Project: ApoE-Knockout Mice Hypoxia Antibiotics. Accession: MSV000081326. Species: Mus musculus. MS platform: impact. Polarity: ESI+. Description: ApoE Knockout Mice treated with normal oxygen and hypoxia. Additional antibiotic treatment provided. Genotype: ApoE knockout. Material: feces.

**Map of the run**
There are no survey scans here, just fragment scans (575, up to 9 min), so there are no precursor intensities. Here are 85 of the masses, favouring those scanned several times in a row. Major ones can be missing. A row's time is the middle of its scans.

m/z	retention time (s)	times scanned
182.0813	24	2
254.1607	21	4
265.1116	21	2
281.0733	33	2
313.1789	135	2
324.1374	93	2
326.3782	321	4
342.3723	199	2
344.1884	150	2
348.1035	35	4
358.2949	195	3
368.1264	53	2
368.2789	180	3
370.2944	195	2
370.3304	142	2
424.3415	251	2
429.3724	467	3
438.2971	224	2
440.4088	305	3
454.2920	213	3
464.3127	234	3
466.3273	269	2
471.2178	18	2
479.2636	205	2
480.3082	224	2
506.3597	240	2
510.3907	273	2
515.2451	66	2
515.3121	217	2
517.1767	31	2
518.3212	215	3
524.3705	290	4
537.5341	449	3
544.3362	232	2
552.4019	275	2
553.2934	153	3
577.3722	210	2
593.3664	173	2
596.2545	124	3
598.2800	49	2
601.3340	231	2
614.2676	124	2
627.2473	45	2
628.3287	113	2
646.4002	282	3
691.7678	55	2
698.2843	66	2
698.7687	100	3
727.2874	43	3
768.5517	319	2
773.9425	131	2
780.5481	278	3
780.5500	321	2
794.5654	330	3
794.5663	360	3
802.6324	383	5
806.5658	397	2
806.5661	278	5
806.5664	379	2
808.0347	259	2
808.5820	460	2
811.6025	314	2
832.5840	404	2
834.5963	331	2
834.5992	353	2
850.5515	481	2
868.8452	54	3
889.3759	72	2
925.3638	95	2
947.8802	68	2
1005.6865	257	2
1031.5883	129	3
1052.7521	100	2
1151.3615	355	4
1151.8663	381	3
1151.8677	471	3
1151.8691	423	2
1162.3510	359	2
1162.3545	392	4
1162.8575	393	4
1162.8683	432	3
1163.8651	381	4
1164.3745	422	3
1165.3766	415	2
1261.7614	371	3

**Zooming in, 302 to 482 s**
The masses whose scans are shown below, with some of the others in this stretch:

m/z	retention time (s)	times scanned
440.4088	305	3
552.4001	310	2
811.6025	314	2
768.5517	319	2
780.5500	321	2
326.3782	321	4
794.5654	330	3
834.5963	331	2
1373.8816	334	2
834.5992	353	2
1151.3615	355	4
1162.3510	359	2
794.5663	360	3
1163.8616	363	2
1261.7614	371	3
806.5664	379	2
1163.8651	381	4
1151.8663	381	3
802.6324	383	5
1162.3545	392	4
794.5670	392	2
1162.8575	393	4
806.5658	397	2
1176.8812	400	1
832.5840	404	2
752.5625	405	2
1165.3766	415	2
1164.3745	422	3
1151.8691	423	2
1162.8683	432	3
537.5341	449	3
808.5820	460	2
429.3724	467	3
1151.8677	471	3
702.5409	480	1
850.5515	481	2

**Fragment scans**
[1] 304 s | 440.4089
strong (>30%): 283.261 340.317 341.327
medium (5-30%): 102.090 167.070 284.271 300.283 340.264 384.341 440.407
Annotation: Tentative composition C27H54NO3+. This scan alone may not settle the call.

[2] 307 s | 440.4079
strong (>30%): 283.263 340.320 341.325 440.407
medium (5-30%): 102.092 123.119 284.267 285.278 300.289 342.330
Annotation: Tentative composition C27H54NO3+. This scan alone may not settle the call. Estimated probability 0.88.
Assigned peaks: 102.092 C5H12NO+; 283.263 C18H35O2+ (C9H19NO lost); 285.278 C18H37O2+ (C9H17NO lost); 300.289 C18H38NO2+ (C9H16O lost); 340.320 C21H42NO2+ (C6H12O lost); 440.407 precursor

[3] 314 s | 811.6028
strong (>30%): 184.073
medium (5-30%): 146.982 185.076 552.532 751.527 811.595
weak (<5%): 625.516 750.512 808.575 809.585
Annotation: Likely the lipid PC 38:4 (C46H84NO8P, [M+H]+). What was isolated is the M+1 isotope of that ion. Estimated probability 0.75.

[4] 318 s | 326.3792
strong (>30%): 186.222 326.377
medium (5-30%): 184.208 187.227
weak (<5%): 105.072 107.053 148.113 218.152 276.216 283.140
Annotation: [M]+ of C22H48N; a weak lead is Didecyl-dimethylammonium, CCCCCCCCCC[N+](C)(C)CCCCCCCCCC or something close to it. This scan alone may not settle the call. Estimated probability 0.52.
Assigned peaks: 186.222 C12H28N+ (C10H20 lost); 326.377 precursor

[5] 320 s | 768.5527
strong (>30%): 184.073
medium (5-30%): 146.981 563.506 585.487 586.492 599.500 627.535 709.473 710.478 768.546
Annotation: Tentative composition C43H79NO8P+. Estimated probability 0.52. Likely class: Glycerophospholipids.
Assigned peaks: 184.073 C5H15NO4P+; 563.506 C39H65NO+•; 585.487 C38H65O4+ (C5H14NO4P lost); 599.500 C39H67O4+ (C4H12NO4P lost); 627.535 C41H71O4+ (C2H8NO4P lost); 768.546 precursor

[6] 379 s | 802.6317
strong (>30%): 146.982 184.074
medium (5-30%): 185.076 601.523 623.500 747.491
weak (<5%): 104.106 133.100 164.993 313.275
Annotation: Likely the lipid PC 37:1 (C45H88NO8P, [M+H]+). Estimated probability 0.87.
Assigned peaks: 104.106 C5H14NO+; 184.074 C5H15NO4P+; 623.500 C34H72O7P+ (C11H17NO lost)

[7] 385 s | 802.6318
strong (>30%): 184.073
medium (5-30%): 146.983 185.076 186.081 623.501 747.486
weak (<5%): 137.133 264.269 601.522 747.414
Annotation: Likely the lipid PC 37:1 (C45H88NO8P, [M+H]+). This scan alone may not settle the call. Estimated probability 0.84.
Assigned peaks: 184.073 C5H15NO4P+; 264.269 C18H34N+; 623.501 C34H72O7P+ (C11H17NO lost)

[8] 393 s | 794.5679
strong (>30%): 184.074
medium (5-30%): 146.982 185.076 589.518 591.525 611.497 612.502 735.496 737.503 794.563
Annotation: C45H81NO8P+; most likely C45H80NO8P as [M+H]+. No structure assigned. This scan alone may not settle the call. Estimated probability 0.87.
Assigned peaks: 184.074 C5H15NO4P+; 589.518 C38H69O4+; 735.496 C42H72O8P+ (C3H9N lost); 794.563 precursor

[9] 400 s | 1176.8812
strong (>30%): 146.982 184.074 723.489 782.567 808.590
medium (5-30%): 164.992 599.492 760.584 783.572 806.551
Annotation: Unknown.

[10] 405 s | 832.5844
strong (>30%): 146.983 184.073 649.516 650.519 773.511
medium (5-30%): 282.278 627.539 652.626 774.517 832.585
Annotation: Tentative composition C46H84NNaO8P+. Estimated probability 0.61.
Assigned peaks: 146.983 C4H4O4P+; 282.278 C18H36NO+; 627.539 C44H69NO+•; 652.626 C41H82NO4+ (C5H2NaO4P lost); 773.511 C43H75NaO8P+ (C3H9N lost); 832.585 precursor

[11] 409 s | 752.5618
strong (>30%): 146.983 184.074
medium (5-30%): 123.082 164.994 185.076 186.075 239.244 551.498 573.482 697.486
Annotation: Tentative composition C43H79NO7P+. This scan alone may not settle the call. Estimated probability 0.77.
Assigned peaks: 164.994 C4H6O5P+; 184.074 C5H15NO4P+

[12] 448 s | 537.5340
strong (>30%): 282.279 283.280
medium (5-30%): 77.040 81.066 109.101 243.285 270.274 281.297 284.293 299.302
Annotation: [M+H]+ of C34H68N2O2; a weak lead is N-[2-(hexadecanoylamino)ethyl]hexadecanamide, CCCCCCCCCCCCCCCC(=O)NCCNC(=O)CCCCCCCCCCCCCCC or something close to it. This scan alone may not settle the call. Estimated probability 0.70.
Assigned peaks: 109.101 C8H13+; 282.279 C18H36NO+

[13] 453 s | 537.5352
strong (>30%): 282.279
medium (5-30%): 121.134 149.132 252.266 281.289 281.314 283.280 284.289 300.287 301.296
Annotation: C34H69N2O2+; most likely C34H68N2O2 as [M+H]+. No structure assigned. Estimated probability 0.79.
Chance of each structure for C34H68N2O2 [M+H]+: 0.23 N-[2-(hexadecanoylamino)ethyl]hexadecanamide, CCCCCCCCCCCCCCCC(=O)NCCNC(=O)CCCCCCCCCCCCCCC; 0.04 2-hexyl-N-[2-(2-hexyldecanoylamino)ethyl]decanamide, CCCCCCCCC(CCCCCC)C(=O)NCCNC(=O)C(CCCCCC)CCCCCCCC; 0.73 other
Assigned peaks: 149.132 C11H17+; 282.279 C18H36NO+

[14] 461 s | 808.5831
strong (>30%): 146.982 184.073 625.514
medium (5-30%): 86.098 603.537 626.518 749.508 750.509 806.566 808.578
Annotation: Likely the lipid PC 38:5 (C46H82NO8P, [M+H]+). This scan alone may not settle the call. Estimated probability 0.71.
Assigned peaks: 184.073 C5H15NO4P+; 625.514 C34H74O7P+ (C12H9NO lost); 749.508 C43H74O8P+ (C3H9N lost); 750.509 C42H73NO8P+ (C4H10 lost); 808.578 precursor

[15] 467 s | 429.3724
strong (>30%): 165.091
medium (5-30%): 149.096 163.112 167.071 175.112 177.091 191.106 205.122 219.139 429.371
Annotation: Tentative composition C29H49O2+. Estimated probability 0.58.
Assigned peaks: 149.096 C10H13O+; 163.112 C11H15O+; 165.091 C10H13O2+; 175.112 C12H15O+; 177.091 C11H13O2+; 191.106 C12H15O2+; 205.122 C13H17O2+; 429.371 precursor

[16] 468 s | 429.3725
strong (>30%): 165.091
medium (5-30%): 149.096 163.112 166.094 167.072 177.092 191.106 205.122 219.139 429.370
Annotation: Tentative composition C29H49O2+. Estimated probability 0.58.
Assigned peaks: 149.096 C10H13O+; 163.112 C11H15O+; 165.091 C10H13O2+; 191.106 C12H15O2+; 205.122 C13H17O2+; 429.370 precursor

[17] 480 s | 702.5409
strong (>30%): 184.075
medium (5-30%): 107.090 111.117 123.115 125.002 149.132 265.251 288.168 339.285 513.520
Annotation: Tentative composition C39H77NO7P+.
Assigned peaks: 111.117 C8H15+; 149.132 C11H17+; 184.075 C12H10NO+

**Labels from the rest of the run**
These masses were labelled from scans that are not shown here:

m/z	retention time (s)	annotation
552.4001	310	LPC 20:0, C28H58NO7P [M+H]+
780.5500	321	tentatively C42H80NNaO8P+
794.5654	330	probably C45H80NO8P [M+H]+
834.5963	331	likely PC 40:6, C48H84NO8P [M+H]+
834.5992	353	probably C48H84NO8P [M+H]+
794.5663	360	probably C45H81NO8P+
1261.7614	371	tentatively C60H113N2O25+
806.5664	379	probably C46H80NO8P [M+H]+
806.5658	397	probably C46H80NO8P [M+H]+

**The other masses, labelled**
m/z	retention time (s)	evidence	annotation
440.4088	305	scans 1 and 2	tentatively C27H54NO3+
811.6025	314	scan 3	perhaps an isotope peak of C46H85NO8P+
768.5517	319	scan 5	tentatively C43H79NO8P+
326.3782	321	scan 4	tentatively Didecyl-dimethylammonium or an isomer, C22H48N [M]+, usually a lab contaminant
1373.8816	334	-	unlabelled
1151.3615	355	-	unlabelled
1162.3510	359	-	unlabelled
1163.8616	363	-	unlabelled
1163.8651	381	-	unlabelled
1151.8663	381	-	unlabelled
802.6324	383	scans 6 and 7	likely PC 37:1, C45H88NO8P [M+H]+
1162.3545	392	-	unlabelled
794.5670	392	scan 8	probably C45H80NO8P [M+H]+
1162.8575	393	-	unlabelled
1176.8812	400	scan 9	unlabelled
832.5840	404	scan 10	tentatively C46H84NNaO8P+
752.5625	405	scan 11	tentatively C43H79NO7P+
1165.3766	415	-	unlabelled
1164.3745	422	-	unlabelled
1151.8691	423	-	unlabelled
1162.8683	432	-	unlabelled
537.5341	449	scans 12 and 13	tentatively N-[2-(hexadecanoylamino)ethyl]hexadecanamide or an isomer, C34H68N2O2 [M+H]+, usually a lab contaminant
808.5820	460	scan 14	likely PC 38:5, C46H82NO8P [M+H]+
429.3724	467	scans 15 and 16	tentatively C29H49O2+
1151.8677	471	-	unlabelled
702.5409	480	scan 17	tentatively C39H77NO7P+
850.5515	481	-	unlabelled